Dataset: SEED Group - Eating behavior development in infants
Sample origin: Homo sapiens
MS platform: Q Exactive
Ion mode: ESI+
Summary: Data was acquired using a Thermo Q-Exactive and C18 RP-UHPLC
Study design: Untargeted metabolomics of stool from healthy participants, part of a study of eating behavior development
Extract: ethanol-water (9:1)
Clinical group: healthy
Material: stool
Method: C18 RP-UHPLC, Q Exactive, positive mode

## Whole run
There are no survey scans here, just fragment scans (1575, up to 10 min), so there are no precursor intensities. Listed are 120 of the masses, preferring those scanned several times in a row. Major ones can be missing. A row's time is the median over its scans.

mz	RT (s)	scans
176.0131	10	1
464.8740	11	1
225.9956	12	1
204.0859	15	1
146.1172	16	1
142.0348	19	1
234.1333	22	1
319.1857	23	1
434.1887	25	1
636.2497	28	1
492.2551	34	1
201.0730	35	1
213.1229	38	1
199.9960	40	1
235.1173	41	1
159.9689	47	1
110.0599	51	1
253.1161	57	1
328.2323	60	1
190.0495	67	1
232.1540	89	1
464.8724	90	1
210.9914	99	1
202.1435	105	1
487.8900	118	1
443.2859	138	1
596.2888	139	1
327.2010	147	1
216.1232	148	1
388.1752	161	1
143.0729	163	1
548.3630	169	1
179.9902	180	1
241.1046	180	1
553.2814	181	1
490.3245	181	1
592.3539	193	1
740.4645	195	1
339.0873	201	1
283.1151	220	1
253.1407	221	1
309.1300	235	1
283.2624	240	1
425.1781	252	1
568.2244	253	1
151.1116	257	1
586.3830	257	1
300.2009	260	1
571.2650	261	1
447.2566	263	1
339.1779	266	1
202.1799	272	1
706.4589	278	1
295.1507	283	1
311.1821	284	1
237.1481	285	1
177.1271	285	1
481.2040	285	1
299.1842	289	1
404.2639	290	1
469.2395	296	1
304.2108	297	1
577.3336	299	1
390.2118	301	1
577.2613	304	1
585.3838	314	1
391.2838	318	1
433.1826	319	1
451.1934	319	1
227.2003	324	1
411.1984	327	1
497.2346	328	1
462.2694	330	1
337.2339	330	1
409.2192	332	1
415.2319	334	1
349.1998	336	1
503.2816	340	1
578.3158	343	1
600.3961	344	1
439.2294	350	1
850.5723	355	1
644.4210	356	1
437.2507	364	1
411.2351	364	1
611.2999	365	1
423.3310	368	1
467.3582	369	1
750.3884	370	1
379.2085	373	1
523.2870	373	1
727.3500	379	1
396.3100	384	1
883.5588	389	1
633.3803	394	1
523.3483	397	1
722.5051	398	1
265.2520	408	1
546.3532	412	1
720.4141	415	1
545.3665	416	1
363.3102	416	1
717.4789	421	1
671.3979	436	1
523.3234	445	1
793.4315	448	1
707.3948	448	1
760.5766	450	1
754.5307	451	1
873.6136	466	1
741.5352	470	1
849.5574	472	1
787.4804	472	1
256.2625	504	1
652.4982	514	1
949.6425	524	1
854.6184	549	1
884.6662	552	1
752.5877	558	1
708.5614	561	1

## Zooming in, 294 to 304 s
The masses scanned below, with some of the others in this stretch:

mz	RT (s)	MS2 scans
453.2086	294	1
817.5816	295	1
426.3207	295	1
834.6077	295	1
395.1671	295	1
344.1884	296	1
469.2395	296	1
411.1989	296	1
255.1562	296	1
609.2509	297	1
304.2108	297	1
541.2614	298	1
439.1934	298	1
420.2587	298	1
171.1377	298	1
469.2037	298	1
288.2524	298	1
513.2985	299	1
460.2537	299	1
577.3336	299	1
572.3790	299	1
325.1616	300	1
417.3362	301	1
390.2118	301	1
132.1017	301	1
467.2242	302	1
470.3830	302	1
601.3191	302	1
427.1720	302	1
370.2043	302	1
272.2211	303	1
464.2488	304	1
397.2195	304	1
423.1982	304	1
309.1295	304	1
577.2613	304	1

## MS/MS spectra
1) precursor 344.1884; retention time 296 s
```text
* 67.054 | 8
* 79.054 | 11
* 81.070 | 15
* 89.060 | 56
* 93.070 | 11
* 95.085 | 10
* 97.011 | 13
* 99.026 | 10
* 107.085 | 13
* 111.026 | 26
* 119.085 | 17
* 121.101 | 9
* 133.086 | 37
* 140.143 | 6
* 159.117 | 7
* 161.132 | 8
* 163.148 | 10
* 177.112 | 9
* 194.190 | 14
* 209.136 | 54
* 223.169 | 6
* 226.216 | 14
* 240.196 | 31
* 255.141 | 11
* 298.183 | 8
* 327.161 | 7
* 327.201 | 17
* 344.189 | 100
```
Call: Likely formula C17H29NO4S ([M+H]+, ion C17H30NO4S+). A better scan would help confirm this.
Fragment ions: 67.054: C5H7+ | 79.054: C6H7+ | 81.070: C6H9+ | 93.070: C7H9+ | 95.085: C7H11+ | 97.011: C5H5S+ | 99.026: C5H7S+ | 107.085: C8H11+ | 111.026: C6H7S+ | 119.085: C9H11+ | 121.101: C9H13+ | 140.143: C9H18N+ | 159.117: C12H15+ | 161.132: C12H17+ (loss of C5H13NO4S) | 163.148: C12H19+ (loss of C5H11NO4S) | 194.190: C13H24N+ (loss of C4H6O4S) | 209.136: C13H21S+ (loss of C4H9NO4) | 223.169: C14H23O2+ (loss of C3H7NO2S) | 226.216: C14H28NO+ (loss of C3H2O3S) | 240.196: C14H26NO2+ (loss of C3H4O2S) | 255.141: C14H23O2S+ (loss of C3H7NO2) | 298.183: C16H28NO2S+ (loss of CH2O2) | 327.161: C17H27O4S+ (loss of NH3) | 344.189: C17H30NO4S+ (precursor)

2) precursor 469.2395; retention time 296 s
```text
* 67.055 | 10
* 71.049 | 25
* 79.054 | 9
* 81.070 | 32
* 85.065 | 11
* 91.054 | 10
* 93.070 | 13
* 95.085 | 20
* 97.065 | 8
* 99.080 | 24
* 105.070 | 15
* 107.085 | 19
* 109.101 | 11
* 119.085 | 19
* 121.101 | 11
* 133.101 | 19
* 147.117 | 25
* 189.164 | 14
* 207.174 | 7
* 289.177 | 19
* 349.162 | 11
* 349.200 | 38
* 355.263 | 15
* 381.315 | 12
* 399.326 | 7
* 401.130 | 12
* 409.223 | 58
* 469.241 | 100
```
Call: Precursor loses C6H12O6 to 289.177. Small ions: 147.117 C11H15+, 121.101 C9H13+, 119.085 C9H11+, 109.101 C8H13+, 107.085 C8H11+, 105.070 C8H9+, 99.080 C6H11O+, 97.065 C6H9O+, 95.085 C7H11+, 93.070 C7H9+, 91.054 C7H7+, 85.065 C5H9O+, 81.070 C6H9+, 79.054 C6H7+, 71.049 C4H7O+, 67.055 C5H7+. Ranked ion formulas (unconfirmed): C22H38NaO9+, score 0.17.

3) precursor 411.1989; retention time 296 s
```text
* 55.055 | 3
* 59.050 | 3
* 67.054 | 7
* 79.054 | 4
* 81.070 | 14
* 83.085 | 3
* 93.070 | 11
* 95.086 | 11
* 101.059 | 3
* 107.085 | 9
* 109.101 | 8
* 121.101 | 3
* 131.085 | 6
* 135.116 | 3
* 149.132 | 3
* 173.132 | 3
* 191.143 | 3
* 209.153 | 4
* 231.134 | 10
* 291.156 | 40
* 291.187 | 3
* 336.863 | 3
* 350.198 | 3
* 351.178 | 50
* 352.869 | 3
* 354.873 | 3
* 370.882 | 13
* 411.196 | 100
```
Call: Precursor loses C2H4O2 to 351.178. Small ions: 173.132 C13H17+, 121.101 C9H13+, 109.101 C8H13+, 107.085 C8H11+, 95.086 C7H11+, 93.070 C7H9+, 83.085 C6H11+, 81.070 C6H9+, 79.054 C6H7+, 67.054 C5H7+, 59.050 C3H7O+, 55.055 C4H7+.

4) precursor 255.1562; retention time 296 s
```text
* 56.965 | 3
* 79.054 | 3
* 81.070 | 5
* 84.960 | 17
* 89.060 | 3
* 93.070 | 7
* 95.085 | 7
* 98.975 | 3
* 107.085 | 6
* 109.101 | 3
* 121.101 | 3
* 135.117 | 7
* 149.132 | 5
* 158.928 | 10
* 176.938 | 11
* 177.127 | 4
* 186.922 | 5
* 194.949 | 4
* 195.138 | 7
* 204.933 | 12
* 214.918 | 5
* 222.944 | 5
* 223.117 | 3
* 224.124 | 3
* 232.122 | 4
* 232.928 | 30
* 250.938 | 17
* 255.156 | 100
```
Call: Reads as inorganic or metal-containing ion. A better scan would help confirm this.

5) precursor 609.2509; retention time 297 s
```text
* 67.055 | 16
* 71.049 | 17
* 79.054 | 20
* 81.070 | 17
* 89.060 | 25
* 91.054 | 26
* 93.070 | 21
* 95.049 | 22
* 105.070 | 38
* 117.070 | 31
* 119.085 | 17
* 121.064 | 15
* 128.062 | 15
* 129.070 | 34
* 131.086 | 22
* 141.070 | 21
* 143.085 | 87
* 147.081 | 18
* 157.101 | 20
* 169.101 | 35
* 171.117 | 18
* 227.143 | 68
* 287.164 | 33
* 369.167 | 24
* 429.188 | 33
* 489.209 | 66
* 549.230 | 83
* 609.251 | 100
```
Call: Likely formula C28H42O13 ([M+Na]+, ion C28H42NaO13+).
Fragment ions: 67.055: C5H7+ | 71.049: C4H7O+ | 79.054: C6H7+ | 81.070: C6H9+ | 89.060: C4H9O2+ | 91.054: C7H7+ | 93.070: C7H9+ | 95.049: C6H7O+ | 105.070: C8H9+ | 117.070: C9H9+ | 119.085: C9H11+ | 121.064: C8H9O+ | 128.062: C10H8+• | 129.070: C10H9+ | 131.086: C10H11+ | 141.070: C11H9+ | 143.085: C11H11+ | 147.081: C10H11O+ | 157.101: C12H13+ | 169.101: C13H13+ | 171.117: C13H15+ | 227.143: C16H19O+ | 287.164: C18H23O3+ | 369.167: C20H26NaO5+ | 429.188: C22H30NaO7+ (loss of C6H12O6) | 489.209: C24H34NaO9+ (loss of C4H8O4) | 549.230: C26H38NaO11+ (loss of C2H4O2) | 609.251: C28H42NaO13+ (precursor)

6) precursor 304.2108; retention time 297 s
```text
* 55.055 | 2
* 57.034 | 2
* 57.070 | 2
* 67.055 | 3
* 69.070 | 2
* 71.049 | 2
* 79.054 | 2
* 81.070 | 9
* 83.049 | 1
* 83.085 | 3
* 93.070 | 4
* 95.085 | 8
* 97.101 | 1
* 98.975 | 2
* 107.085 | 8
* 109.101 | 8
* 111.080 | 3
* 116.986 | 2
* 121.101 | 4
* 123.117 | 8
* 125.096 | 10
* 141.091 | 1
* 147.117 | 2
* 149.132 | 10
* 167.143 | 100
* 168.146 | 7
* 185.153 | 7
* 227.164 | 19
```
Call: Likely formula C15H26O5 ([M+NH4]+, ion C15H30NO5+).
Fragment ions: 81.070: C6H9+ | 93.070: C7H9+ | 95.085: C7H11+ | 107.085: C8H11+ | 109.101: C8H13+ (loss of C7H17NO5) | 121.101: C9H13+ | 123.117: C9H15+ (loss of C6H15NO5) | 125.096: C8H13O+ (loss of C7H17NO4) | 149.132: C11H17+ | 167.143: C11H19O+ (loss of C4H11NO4) | 185.153: C11H21O2+ (loss of C4H9NO3) | 227.164: C13H23O3+ (loss of C2H7NO2)

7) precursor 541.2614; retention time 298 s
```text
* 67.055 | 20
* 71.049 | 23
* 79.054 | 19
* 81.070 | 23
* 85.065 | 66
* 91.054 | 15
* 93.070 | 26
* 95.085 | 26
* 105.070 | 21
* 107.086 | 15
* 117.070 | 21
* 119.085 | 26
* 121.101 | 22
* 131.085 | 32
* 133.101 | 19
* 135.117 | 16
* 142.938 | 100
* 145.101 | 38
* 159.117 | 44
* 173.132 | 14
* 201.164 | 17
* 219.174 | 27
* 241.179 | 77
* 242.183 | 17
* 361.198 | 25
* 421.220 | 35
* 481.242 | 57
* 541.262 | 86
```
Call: Best ion formula, uncertain: C27H41O11+. A better scan would help confirm this.
Fragment ions: 67.055: C5H7+ | 71.049: C4H7O+ | 79.054: C6H7+ | 81.070: C6H9+ | 85.065: C5H9O+ | 91.054: C7H7+ | 93.070: C7H9+ | 95.085: C7H11+ | 105.070: C8H9+ | 107.086: C8H11+ | 117.070: C9H9+ | 119.085: C9H11+ | 121.101: C9H13+ | 131.085: C10H11+ | 135.117: C10H15+ | 145.101: C11H13+ | 159.117: C12H15+ | 173.132: C13H17+ | 201.164: C15H21+ | 219.174: C15H23O+ | 241.179: C14H25O3+ | 481.242: C25H37O9+ (loss of C2H4O2) | 541.262: C27H41O11+ (precursor)

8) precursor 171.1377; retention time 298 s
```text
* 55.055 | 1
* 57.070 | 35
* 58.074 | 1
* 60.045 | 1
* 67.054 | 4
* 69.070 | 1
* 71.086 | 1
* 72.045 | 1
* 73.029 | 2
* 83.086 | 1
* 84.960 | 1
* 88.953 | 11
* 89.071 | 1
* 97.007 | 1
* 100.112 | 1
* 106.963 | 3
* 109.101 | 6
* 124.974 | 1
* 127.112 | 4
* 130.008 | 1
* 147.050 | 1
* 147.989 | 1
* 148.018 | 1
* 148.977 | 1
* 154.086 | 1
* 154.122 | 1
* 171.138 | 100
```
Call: Tentatively 2-hydroxyethyl octanoate, CCCCCCCC(=O)OCCO or a related isomer (C10H20O3, [M+H-H2O]+).
Ranked candidates for C10H20O3 [M+H-H2O]+: 2-hydroxyethyl octanoate, CCCCCCCC(=O)OCCO: 18% | something else: 82%
Fragment ions: 57.070: C4H9+ (loss of C6H10O2) | 67.054: C5H7+ (loss of C5H12O2) | 73.029: C3H5O2+ (loss of C7H14) | 109.101: C8H13+ (loss of C2H6O2) | 127.112: C8H15O+ (loss of C2H4O) | 171.138: C10H19O2+ (precursor)

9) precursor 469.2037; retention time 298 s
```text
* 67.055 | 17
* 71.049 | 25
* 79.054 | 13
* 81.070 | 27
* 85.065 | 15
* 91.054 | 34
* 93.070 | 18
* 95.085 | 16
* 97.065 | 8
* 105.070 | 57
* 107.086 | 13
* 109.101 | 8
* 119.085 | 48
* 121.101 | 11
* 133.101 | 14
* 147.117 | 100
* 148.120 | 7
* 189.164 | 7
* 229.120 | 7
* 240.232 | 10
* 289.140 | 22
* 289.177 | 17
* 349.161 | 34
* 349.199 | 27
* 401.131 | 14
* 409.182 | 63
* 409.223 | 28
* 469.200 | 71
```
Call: Precursor loses C2H4O2 to 409.182, C6H12O6 to 289.140. Small ions: 147.117 C11H15+, 121.101 C9H13+, 119.085 C9H11+, 109.101 C8H13+, 107.086 C8H11+, 105.070 C8H9+, 97.065 C6H9O+, 95.085 C7H11+, 93.070 C7H9+, 91.054 C7H7+, 85.065 C5H9O+, 81.070 C6H9+, 79.054 C6H7+, 71.049 C4H7O+, 67.055 C5H7+. Ranked ion formulas (unconfirmed): C21H34NaO10+, score 0.37.

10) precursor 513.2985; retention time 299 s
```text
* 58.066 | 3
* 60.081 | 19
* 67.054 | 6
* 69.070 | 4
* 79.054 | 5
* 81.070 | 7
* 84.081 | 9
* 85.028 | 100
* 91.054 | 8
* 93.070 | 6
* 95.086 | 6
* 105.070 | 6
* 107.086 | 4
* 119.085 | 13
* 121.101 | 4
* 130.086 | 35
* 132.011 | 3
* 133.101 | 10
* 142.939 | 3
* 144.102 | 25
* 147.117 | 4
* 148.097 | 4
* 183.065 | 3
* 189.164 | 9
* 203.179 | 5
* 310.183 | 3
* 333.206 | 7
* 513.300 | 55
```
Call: Ranked ion formulas (unconfirmed): C26H45N2O6S+, score 0.61. Assuming C26H45N2O6S+: fragments: 333.206 C20H29O4+, 203.179 C15H23+, 189.164 C14H21+, 144.102 C7H14NO2+, 130.086 C6H12NO2+, 119.085 C9H11+, 107.086 C8H11+, 105.070 C8H9+, 95.086 C7H11+, 93.070 C7H9+, 91.054 C7H7+, 85.028 C4H5O2+, 84.081 C5H10N+, 81.070 C6H9+, 79.054 C6H7+, 67.054 C5H7+, 60.081 C3H10N+.

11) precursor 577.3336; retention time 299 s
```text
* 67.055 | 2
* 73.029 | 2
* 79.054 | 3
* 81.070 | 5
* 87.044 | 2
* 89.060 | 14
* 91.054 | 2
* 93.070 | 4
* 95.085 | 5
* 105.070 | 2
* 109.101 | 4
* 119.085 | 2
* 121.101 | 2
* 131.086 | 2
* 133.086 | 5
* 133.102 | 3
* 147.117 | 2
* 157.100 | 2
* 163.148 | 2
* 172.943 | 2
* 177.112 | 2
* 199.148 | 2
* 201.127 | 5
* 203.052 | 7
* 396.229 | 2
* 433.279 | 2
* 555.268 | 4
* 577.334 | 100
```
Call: Tentatively CC(CCC(=O)O)C1CCC2C3CCC4CC(OC5OC(CO)C(O)C(O)C5O)CCC4(C)C3CC(O)C12C or a related isomer (C30H50O9, [M+Na]+). Likely class: Steroids and steroid derivatives. This ion alone may not settle the call.
Fragment ions: 67.055: C5H7+ | 73.029: C3H5O2+ | 79.054: C6H7+ | 81.070: C6H9+ | 87.044: C4H7O2+ | 89.060: C4H9O2+ | 91.054: C7H7+ | 93.070: C7H9+ | 95.085: C7H11+ | 105.070: C8H9+ | 109.101: C8H13+ | 119.085: C9H11+ | 121.101: C9H13+ | 131.086: C10H11+ | 147.117: C11H15+ | 157.100: C12H13+ | 163.148: C12H19+ | 177.112: C8H17O4+ | 199.148: C15H19+ | 201.127: C14H17O+ | 203.052: C6H12NaO6+ | 433.279: C22H41O8+ (loss of C8H9NaO) | 577.334: C30H50NaO9+ (precursor)

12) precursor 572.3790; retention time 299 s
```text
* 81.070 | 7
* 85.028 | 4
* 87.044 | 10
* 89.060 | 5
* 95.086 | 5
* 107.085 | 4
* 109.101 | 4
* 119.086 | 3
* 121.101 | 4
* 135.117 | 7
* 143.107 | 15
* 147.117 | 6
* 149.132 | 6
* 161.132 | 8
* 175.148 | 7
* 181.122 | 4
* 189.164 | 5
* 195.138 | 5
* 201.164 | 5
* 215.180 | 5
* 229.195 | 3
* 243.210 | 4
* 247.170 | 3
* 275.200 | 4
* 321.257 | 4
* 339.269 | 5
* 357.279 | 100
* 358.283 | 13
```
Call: Appears at about the same time as scan 11, and together they fit one molecule, C30H50O9, as [M+Na]+ there and [M+NH4]+ here. So this ion is probably C30H54NO9+.

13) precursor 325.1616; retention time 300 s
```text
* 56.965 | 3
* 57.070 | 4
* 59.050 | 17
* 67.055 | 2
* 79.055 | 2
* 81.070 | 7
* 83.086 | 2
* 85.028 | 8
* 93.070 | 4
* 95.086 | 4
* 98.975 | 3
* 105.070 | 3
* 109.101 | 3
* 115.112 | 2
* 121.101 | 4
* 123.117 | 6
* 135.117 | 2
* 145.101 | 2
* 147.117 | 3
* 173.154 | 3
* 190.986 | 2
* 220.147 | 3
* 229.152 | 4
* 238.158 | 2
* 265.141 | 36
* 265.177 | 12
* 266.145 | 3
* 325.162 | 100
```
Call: Likely formula C15H26O6 ([M+Na]+, ion C15H26NaO6+). A better scan would help confirm this.
Fragment ions: 57.070: C4H9+ | 59.050: C3H7O+ | 67.055: C5H7+ | 79.055: C6H7+ | 81.070: C6H9+ | 83.086: C6H11+ | 85.028: C4H5O2+ | 93.070: C7H9+ | 95.086: C7H11+ | 105.070: C8H9+ | 109.101: C8H13+ | 115.112: C7H15O+ | 121.101: C9H13+ | 123.117: C9H15+ | 135.117: C10H15+ (loss of C5H11NaO6) | 145.101: C11H13+ | 147.117: C11H15+ | 173.154: C10H21O2+ (loss of C5H5NaO4) | 265.141: C13H22NaO4+ (loss of C2H4O2) | 325.162: C15H26NaO6+ (precursor)

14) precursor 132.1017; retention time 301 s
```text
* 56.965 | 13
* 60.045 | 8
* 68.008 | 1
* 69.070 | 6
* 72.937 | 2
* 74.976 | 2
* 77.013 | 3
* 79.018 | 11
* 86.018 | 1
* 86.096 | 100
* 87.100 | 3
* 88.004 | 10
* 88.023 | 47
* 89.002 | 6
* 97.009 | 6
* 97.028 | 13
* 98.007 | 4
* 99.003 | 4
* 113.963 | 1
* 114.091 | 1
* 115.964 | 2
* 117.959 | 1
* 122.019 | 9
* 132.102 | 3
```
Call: Tentatively Leucine, CC(C)CC(N)C(=O)O or a related isomer (C6H13NO2, [M+H]+). Likely class: Carboxylic acids and derivatives.
Fragment ions: 60.045: C2H6NO+ (loss of C4H8O) | 69.070: C5H9+ (loss of CH5NO2) | 86.096: C5H12N+ (loss of CH2O2) | 132.102: C6H14NO2+ (precursor)

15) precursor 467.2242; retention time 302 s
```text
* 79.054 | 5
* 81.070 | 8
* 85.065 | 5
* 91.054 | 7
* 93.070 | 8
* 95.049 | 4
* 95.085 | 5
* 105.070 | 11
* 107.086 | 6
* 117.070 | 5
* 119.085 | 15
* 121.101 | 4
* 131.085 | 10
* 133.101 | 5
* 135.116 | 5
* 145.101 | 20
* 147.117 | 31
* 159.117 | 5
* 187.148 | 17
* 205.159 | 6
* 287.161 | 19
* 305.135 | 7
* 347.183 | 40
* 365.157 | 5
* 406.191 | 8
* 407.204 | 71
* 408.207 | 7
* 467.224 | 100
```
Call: Likely formula C22H36O9 ([M+Na]+, ion C22H36NaO9+).
Fragment ions: 79.054: C6H7+ | 81.070: C6H9+ | 85.065: C5H9O+ | 91.054: C7H7+ | 93.070: C7H9+ | 95.049: C6H7O+ | 95.085: C7H11+ | 105.070: C8H9+ | 107.086: C8H11+ | 117.070: C9H9+ | 119.085: C9H11+ | 121.101: C9H13+ | 131.085: C10H11+ | 135.116: C10H15+ | 145.101: C11H13+ | 147.117: C11H15+ | 159.117: C12H15+ | 187.148: C14H19+ | 205.159: C14H21O+ | 287.161: C16H24NaO3+ (loss of C6H12O6) | 305.135: C15H22NaO5+ (loss of C7H14O4) | 347.183: C18H28NaO5+ (loss of C4H8O4) | 365.157: C17H26NaO7+ (loss of C5H10O2) | 407.204: C20H32NaO7+ (loss of C2H4O2) | 467.224: C22H36NaO9+ (precursor)

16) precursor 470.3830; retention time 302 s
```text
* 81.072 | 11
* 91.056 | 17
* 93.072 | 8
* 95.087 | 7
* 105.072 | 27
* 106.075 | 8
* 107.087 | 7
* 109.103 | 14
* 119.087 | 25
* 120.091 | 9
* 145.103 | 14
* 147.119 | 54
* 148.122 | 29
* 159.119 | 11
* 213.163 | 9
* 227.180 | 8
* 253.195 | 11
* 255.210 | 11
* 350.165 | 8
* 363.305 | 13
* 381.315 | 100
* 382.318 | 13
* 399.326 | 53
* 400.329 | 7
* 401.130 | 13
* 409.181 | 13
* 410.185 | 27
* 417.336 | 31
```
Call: Best ion formula, uncertain: C27H52NO5+. A better scan would help confirm this. Much of the strong signal is not assigned to this ion.

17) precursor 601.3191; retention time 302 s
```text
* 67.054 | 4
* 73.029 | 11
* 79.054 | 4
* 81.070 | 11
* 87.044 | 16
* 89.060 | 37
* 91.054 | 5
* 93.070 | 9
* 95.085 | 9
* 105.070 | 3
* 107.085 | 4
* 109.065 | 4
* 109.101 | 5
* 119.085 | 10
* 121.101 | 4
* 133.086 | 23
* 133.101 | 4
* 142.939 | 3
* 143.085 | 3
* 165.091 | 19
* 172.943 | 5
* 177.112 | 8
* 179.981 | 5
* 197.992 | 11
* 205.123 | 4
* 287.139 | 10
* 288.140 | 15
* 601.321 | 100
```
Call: Best ion formula, uncertain: C28H50NaO12+. This ion alone may not settle the call.
Fragment ions: 67.054: C5H7+ | 73.029: C3H5O2+ | 79.054: C6H7+ | 81.070: C6H9+ | 87.044: C4H7O2+ | 89.060: C4H9O2+ | 91.054: C7H7+ | 93.070: C7H9+ | 95.085: C7H11+ | 105.070: C8H9+ | 107.085: C8H11+ | 109.065: C7H9O+ | 109.101: C8H13+ | 119.085: C9H11+ | 121.101: C9H13+ | 143.085: C11H11+ | 165.091: C10H13O2+ | 177.112: C8H17O4+ | 205.123: C13H17O2+ | 601.321: C28H50NaO12+ (precursor)

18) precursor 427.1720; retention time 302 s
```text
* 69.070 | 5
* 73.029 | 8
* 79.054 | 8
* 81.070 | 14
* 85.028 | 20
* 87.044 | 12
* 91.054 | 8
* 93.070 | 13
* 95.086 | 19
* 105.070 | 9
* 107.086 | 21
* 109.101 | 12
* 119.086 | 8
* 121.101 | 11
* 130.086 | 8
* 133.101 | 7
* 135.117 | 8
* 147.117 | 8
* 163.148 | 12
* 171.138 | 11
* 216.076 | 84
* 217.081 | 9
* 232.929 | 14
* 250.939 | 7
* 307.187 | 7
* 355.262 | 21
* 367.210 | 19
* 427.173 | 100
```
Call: Best ion formula, uncertain: C22H28NaO7+.
Fragment ions: 69.070: C5H9+ | 73.029: C3H5O2+ | 79.054: C6H7+ | 81.070: C6H9+ | 85.028: C4H5O2+ | 87.044: C4H7O2+ | 91.054: C7H7+ | 93.070: C7H9+ | 95.086: C7H11+ | 105.070: C8H9+ | 107.086: C8H11+ | 109.101: C8H13+ | 119.086: C9H11+ | 121.101: C9H13+ | 135.117: C10H15+ | 147.117: C11H15+ | 163.148: C12H19+ | 171.138: C10H19O2+ | 216.076: C11H13NaO3+• | 427.173: C22H28NaO7+ (precursor)

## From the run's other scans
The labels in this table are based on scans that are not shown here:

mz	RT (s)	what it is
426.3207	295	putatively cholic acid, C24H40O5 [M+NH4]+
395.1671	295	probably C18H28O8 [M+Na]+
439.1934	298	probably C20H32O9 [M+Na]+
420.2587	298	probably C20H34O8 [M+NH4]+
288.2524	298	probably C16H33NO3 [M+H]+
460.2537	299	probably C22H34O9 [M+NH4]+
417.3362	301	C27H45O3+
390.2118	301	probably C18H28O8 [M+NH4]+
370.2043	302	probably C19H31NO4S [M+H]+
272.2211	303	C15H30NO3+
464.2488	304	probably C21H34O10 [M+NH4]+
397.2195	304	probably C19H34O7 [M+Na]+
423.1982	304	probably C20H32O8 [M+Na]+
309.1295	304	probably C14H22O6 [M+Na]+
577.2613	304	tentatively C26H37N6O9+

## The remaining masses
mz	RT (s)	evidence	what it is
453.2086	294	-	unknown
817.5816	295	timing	probably [2M+H]+ of the molecule that gives 426.3207 (putatively cholic acid)
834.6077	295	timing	probably [2M+NH4]+ of the molecule that gives 426.3207 (putatively cholic acid)
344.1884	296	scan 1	probably C17H29NO4S [M+H]+
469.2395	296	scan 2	unknown
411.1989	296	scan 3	unknown
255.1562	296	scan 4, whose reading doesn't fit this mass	unknown
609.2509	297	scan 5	probably C28H42O13 [M+Na]+
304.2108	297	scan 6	probably C15H26O5 [M+NH4]+
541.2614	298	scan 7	tentatively C27H41O11+
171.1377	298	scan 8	tentatively 2-hydroxyethyl octanoate or an isomer, C10H20O3 [M+H-H2O]+
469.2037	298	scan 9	unknown
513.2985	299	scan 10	unknown
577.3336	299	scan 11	tentatively CC(CCC(=O)O)C1CCC2C3CCC4CC(OC5OC(CO)C(O)C(O)C5O)CCC4(C)C3CC(O)C12C or an isomer, C30H50O9 [M+Na]+
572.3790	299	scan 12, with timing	probably [M+NH4]+ of the molecule that gives 577.3336 (C30H50O9)
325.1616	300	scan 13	probably C15H26O6 [M+Na]+
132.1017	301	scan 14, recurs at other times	tentatively Leucine or an isomer, C6H13NO2 [M+H]+ (perhaps background, or a peak's tail)
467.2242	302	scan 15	probably C22H36O9 [M+Na]+
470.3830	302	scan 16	tentatively C27H52NO5+ (the spectrum may be mixed)
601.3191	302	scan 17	tentatively C28H50NaO12+
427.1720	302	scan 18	tentatively C22H28NaO7+

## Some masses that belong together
- At 295 s, 3 masses probably come from one molecule, putatively cholic acid (C24H40O5): 426.3207 [M+NH4]+, 817.5816 [2M+H]+ and 834.6077 [2M+NH4]+.
- At 299 s, 2 masses probably come from one molecule, tentatively CC(CCC(=O)O)C1CCC2C3CCC4CC(OC5OC(CO)C(O)C(O)C5O)CCC4(C)C3CC(O)C12C or an isomer (C30H50O9): 577.3336 [M+Na]+ and 572.3790 [M+NH4]+.